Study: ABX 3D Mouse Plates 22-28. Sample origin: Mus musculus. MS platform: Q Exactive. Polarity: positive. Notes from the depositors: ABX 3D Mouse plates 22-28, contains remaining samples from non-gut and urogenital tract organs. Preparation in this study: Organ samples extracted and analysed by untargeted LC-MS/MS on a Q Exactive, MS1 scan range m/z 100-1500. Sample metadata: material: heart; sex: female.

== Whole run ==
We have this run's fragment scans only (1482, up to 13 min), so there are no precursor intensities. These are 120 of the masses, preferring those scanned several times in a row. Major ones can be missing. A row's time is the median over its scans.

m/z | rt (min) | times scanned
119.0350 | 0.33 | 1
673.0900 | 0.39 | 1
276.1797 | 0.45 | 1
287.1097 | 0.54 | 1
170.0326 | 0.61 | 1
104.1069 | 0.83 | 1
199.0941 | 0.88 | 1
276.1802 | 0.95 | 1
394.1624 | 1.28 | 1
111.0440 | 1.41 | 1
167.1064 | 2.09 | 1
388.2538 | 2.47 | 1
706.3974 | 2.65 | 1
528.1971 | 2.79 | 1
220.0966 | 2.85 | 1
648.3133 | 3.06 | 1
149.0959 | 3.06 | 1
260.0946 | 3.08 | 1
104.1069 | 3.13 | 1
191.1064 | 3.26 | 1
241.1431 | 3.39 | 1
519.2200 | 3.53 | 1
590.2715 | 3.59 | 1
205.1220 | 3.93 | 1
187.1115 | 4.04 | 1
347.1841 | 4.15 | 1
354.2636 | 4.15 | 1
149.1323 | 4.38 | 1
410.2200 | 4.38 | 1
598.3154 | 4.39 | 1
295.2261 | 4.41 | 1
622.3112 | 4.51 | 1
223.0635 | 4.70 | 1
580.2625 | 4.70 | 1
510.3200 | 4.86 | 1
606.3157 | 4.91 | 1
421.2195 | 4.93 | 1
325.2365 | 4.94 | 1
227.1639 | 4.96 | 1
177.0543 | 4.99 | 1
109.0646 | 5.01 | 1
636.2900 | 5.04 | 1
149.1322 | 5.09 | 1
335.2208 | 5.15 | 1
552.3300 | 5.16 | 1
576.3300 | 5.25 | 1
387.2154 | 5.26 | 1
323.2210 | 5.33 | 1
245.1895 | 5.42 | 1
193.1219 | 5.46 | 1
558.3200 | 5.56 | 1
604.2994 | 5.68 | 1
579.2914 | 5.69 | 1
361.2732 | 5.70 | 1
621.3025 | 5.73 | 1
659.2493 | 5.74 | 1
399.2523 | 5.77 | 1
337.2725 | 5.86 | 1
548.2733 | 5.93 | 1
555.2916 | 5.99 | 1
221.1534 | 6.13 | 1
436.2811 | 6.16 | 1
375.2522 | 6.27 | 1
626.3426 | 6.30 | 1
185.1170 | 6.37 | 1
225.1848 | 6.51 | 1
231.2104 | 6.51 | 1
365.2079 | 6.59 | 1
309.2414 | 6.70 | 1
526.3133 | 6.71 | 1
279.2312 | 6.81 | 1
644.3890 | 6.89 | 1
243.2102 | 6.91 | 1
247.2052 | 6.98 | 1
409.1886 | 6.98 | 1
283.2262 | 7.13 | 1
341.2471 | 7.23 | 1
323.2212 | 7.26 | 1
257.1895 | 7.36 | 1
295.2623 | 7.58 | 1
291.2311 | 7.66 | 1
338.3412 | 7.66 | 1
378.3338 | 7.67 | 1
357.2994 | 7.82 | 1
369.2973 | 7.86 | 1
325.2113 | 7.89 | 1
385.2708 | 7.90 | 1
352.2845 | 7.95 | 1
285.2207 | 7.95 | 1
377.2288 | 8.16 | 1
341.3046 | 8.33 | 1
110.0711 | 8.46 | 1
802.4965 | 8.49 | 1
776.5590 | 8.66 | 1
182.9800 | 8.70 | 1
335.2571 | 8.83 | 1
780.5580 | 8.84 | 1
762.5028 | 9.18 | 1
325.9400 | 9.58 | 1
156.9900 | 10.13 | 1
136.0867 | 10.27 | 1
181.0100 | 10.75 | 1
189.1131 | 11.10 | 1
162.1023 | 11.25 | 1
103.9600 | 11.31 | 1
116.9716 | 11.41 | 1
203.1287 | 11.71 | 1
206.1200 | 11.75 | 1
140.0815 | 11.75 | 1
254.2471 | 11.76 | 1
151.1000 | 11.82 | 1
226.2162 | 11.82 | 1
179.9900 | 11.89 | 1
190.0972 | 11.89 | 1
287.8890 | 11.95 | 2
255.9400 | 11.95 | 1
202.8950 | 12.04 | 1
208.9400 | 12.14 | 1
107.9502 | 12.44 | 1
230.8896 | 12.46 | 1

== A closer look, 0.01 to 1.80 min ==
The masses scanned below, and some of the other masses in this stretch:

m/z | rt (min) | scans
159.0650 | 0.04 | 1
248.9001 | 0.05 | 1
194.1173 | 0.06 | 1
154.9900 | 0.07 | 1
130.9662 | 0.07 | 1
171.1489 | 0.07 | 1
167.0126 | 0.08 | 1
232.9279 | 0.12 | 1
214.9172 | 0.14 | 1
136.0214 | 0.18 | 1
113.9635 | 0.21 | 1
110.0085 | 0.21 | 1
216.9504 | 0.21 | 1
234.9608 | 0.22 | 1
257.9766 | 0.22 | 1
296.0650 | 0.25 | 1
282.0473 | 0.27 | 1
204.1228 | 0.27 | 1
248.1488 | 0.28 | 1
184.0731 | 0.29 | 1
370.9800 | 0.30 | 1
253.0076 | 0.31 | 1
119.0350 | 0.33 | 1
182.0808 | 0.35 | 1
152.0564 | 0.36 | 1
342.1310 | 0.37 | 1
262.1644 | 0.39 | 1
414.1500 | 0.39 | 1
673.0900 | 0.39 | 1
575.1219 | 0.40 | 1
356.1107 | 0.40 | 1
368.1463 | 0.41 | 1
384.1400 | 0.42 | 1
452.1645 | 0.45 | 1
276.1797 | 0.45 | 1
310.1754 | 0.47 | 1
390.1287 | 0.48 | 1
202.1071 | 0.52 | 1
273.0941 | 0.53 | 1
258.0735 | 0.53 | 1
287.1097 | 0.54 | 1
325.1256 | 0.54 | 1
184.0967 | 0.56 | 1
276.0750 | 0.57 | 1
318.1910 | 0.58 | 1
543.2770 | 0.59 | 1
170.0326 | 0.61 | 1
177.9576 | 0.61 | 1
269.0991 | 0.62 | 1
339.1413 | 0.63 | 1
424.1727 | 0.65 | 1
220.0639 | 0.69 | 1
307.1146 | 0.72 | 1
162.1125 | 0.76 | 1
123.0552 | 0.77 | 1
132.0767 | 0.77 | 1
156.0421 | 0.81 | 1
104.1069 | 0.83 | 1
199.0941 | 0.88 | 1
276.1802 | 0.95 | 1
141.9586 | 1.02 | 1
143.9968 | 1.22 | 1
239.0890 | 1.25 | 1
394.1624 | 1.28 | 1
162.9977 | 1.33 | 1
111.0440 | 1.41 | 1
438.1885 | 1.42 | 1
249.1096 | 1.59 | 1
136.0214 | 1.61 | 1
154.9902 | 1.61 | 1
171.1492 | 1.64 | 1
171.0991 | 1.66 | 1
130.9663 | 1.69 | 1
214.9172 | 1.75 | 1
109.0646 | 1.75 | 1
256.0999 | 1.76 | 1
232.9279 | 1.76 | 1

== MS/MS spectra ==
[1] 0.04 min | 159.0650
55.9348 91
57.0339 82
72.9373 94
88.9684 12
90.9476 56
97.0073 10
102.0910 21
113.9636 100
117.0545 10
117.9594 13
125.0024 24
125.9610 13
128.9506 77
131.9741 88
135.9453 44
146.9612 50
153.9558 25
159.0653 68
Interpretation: Tentative composition C7H11O4+. A better scan would help confirm this. Much of the strong signal is not assigned to this ion.

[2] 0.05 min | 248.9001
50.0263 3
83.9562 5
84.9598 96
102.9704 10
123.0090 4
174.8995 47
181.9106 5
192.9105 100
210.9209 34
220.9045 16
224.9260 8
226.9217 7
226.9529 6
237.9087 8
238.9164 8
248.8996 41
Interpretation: Likely inorganic or metal-containing ion.

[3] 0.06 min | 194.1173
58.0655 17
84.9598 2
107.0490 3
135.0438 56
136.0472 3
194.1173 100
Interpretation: Tentatively (4-carboxyphenyl)methyl-trimethylazanium, C[N+](C)(C)Cc1ccc(C(=O)O)cc1 (C11H16NO2, [M]+).
Assigned peaks: 194.1173 C11H16NO2+ precursor | 135.0438 C8H7O2+ | 107.0490 C7H7O+ | 58.0655 C3H8N+
Ranked candidates for C11H16NO2 [M]+: (4-carboxyphenyl)methyl-trimethylazanium, C[N+](C)(C)Cc1ccc(C(=O)O)cc1 (0.58) | (3-carboxyphenyl)methyl-trimethylazanium, C[N+](C)(C)Cc1cccc(C(=O)O)c1 (0.06) | other (0.36)

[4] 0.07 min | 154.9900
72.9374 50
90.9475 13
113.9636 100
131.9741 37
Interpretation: Likely inorganic or metal-containing ion.

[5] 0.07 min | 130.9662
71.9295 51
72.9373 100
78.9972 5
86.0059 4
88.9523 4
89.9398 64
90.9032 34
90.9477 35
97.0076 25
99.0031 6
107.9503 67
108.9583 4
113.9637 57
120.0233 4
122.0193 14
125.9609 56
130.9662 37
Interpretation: Likely inorganic or metal-containing ion.

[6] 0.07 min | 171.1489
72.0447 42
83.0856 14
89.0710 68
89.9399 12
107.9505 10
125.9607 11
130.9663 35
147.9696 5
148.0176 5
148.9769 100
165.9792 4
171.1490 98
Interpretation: Tentative composition C9H19N2O+.

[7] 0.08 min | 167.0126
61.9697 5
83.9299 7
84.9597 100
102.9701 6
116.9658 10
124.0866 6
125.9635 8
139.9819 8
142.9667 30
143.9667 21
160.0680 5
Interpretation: Likely inorganic or metal-containing ion. A better scan would help confirm this.

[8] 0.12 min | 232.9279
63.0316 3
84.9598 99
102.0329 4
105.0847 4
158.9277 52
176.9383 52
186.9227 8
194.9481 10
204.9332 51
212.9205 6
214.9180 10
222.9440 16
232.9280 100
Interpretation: Likely inorganic or metal-containing ion.

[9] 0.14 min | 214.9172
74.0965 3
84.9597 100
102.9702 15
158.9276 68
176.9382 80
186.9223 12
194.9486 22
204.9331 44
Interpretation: Likely inorganic or metal-containing ion.

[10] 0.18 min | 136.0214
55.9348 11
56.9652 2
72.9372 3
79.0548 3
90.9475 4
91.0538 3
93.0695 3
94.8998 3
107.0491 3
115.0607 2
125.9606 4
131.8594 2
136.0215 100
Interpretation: Likely inorganic or metal-containing ion.

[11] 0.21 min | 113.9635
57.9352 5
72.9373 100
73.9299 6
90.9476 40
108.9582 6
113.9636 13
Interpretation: Probably not a sample metabolite as such: iron adduct ion, FeC2H4NO+.

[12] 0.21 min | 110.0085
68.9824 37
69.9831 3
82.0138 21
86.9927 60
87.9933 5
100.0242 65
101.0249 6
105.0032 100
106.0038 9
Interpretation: Probably not a sample metabolite as such: magnesium adduct ion, MgC3H4NO2+.

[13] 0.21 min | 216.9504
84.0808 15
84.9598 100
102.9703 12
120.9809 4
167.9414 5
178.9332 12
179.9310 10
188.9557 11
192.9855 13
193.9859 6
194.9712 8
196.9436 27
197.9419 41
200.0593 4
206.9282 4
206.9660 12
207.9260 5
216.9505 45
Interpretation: Likely inorganic or metal-containing ion.

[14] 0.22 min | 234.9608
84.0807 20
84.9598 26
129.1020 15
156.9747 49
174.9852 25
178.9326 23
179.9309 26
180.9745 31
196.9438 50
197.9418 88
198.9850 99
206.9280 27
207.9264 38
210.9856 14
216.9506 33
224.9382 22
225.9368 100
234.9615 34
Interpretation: Likely inorganic or metal-containing ion.

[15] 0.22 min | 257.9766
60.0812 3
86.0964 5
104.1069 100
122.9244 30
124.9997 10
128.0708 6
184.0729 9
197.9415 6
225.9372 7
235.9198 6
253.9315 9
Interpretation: Likely inorganic or metal-containing ion. A better scan would help confirm this.

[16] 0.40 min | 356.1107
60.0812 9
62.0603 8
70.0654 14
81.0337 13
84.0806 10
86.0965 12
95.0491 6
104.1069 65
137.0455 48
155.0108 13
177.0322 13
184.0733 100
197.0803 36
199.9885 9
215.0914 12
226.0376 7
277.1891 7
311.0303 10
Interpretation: Losses from the precursor: C2H8NO4P to 215.0914. Small ions: 137.0455 C5H5N4O+, 104.1069 C5H14NO+, 95.0491 C6H7O+, 86.0965 C5H12N+, 84.0806 C5H10N+, 81.0337 C5H5O+, 70.0654 C4H8N+, 62.0603 C2H8NO+, 60.0812 C3H10N+. Formula: undetermined. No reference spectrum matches.

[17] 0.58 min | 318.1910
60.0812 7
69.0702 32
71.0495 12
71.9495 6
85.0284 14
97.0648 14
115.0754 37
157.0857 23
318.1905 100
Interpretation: Ion formula C15H28NO6+; adduct and structure open.
Assigned peaks: 318.1905 C15H28NO6+ precursor | 157.0857 C8H13O3+ | 115.0754 C6H11O2+ | 97.0648 C6H9O+ | 85.0284 C4H5O2+ | 71.0495 C4H7O+ | 69.0702 C5H9+ | 60.0812 C3H10N+

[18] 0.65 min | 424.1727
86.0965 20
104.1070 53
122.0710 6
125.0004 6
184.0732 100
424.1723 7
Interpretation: Tentative composition C17H31NO9P+.
Assigned peaks: 424.1723 C17H31NO9P+ precursor | 184.0732 C5H15NO4P+ | 125.0004 C2H6O4P+ | 104.1070 C5H14NO+ | 86.0965 C5H12N+

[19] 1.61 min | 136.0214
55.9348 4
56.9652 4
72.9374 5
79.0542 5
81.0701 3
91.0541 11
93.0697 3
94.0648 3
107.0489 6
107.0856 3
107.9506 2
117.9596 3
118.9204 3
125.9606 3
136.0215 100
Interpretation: Likely inorganic or metal-containing ion. A better scan would help confirm this.

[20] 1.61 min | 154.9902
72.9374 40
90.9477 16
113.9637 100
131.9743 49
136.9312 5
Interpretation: Likely inorganic or metal-containing ion.

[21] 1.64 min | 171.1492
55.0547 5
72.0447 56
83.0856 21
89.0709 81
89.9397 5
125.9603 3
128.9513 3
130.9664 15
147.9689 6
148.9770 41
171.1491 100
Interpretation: Tentatively 3-Cyclohexyl-1,1-dimethylurea, CN(C)C(=O)NC1CCCCC1 (C9H18N2O, [M+H]+).
Assigned peaks: 171.1491 C9H19N2O+ precursor | 89.0709 C3H9N2O+ | 83.0856 C6H11+ | 72.0447 C3H6NO+ | 55.0547 C4H7+
Ranked candidates for C9H18N2O [M+H]+: 3-Cyclohexyl-1,1-dimethylurea, CN(C)C(=O)NC1CCCCC1 (0.57) | other (0.43)

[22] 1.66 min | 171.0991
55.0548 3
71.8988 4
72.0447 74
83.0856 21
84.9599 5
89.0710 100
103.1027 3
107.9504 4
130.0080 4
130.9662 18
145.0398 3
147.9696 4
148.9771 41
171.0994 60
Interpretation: Formula: undetermined. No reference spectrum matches.

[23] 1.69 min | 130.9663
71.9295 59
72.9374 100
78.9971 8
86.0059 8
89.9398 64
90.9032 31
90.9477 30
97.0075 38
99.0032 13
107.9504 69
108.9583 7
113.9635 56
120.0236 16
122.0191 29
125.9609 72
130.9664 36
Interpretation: Probably not a sample metabolite as such: iron adduct ion, FeC2H5NO2+.

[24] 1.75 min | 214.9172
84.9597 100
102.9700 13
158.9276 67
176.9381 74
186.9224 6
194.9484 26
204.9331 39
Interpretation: Likely inorganic or metal-containing ion.

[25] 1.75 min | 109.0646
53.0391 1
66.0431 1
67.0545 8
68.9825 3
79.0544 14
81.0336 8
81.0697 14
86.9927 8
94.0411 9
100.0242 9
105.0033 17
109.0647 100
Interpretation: Ion C7H9O+, likely [M+H]+ of C7H8O; structure open.
Assigned peaks: 109.0647 C7H9O+ precursor | 94.0411 C6H6O+• | 81.0697 C6H9+ | 81.0336 C5H5O+ | 79.0544 C6H7+ | 67.0545 C5H7+ | 53.0391 C4H5+

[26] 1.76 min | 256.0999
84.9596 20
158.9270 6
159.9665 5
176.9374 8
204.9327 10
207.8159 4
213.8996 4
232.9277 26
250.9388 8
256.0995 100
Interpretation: Likely inorganic or metal-containing ion.

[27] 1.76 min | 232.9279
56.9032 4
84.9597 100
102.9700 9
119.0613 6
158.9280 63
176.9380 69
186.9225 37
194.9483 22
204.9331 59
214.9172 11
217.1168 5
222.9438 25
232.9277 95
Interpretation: Likely inorganic or metal-containing ion.

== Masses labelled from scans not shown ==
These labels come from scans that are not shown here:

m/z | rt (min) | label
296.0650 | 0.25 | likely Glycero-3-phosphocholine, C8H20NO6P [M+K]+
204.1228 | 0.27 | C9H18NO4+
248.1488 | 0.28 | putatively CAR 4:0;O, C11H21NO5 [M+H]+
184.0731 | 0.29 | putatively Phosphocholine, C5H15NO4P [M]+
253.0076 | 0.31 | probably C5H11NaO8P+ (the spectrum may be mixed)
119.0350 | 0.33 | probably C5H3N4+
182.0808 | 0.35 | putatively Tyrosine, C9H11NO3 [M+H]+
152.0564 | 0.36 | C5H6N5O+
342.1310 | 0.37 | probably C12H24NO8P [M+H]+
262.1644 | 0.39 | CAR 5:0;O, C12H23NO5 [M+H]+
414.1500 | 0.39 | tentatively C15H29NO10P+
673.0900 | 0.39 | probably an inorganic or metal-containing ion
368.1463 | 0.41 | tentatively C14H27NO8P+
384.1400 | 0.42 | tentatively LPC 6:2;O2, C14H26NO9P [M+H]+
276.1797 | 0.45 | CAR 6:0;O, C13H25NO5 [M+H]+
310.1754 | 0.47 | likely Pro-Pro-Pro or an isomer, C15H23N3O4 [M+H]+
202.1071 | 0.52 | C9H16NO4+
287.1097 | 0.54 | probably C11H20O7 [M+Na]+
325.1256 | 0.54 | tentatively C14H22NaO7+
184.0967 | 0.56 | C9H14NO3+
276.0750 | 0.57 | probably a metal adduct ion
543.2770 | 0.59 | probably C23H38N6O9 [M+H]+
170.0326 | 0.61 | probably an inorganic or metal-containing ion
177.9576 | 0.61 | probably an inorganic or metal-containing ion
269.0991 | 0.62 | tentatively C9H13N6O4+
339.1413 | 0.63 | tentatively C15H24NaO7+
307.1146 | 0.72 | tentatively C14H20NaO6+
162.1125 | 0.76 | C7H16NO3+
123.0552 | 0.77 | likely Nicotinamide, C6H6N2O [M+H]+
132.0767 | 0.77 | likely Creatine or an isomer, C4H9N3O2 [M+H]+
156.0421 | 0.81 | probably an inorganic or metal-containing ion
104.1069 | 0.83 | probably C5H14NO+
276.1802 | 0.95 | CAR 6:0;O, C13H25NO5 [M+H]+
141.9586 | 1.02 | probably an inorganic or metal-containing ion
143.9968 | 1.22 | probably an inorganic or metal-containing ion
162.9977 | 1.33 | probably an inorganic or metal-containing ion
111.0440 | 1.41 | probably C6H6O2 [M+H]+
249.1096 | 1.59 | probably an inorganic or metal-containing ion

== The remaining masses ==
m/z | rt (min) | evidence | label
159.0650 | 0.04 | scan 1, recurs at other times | tentatively C7H11O4+ (the spectrum may be mixed) (perhaps background, or a peak's tail)
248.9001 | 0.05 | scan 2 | probably an inorganic or metal-containing ion
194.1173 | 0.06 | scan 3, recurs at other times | tentatively (4-carboxyphenyl)methyl-trimethylazanium, C11H16NO2 [M]+, usually a lab contaminant (perhaps background, or a peak's tail)
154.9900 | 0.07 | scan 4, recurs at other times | probably an inorganic or metal-containing ion (perhaps background, or a peak's tail)
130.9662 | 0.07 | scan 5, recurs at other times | probably an inorganic or metal-containing ion (perhaps background, or a peak's tail)
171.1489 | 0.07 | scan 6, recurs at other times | tentatively C9H19N2O+ (perhaps background, or a peak's tail)
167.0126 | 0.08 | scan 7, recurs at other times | probably an inorganic or metal-containing ion (perhaps background, or a peak's tail)
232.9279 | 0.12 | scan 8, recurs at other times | probably an inorganic or metal-containing ion (perhaps background, or a peak's tail)
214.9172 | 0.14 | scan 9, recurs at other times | probably an inorganic or metal-containing ion (perhaps background, or a peak's tail)
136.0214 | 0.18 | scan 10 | probably an inorganic or metal-containing ion
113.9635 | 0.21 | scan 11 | probably an iron adduct ion
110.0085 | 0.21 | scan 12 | probably a magnesium adduct ion
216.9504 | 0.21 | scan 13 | probably an inorganic or metal-containing ion
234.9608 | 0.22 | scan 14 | probably an inorganic or metal-containing ion
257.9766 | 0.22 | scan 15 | probably an inorganic or metal-containing ion
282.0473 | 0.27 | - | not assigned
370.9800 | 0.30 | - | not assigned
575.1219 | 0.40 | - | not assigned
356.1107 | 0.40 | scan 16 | not assigned
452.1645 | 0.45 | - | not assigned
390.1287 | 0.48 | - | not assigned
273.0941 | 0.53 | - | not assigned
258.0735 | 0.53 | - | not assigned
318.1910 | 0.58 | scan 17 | C15H28NO6+
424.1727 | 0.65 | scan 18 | tentatively C17H31NO9P+
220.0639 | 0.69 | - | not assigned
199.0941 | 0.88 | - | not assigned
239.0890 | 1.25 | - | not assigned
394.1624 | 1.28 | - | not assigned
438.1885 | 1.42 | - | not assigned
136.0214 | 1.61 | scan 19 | probably an inorganic or metal-containing ion
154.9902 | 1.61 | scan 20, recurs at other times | probably an inorganic or metal-containing ion (perhaps background, or a peak's tail)
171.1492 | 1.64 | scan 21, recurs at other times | tentatively 3-Cyclohexyl-1,1-dimethylurea, C9H18N2O [M+H]+ (perhaps background, or a peak's tail)
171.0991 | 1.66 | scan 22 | not assigned
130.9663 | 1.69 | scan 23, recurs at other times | probably an iron adduct ion (perhaps background, or a peak's tail)
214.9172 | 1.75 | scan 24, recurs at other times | probably an inorganic or metal-containing ion (perhaps background, or a peak's tail)
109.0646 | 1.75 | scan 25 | probably C7H8O [M+H]+
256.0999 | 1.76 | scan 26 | probably an inorganic or metal-containing ion
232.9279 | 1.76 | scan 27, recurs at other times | probably an inorganic or metal-containing ion (perhaps background, or a peak's tail)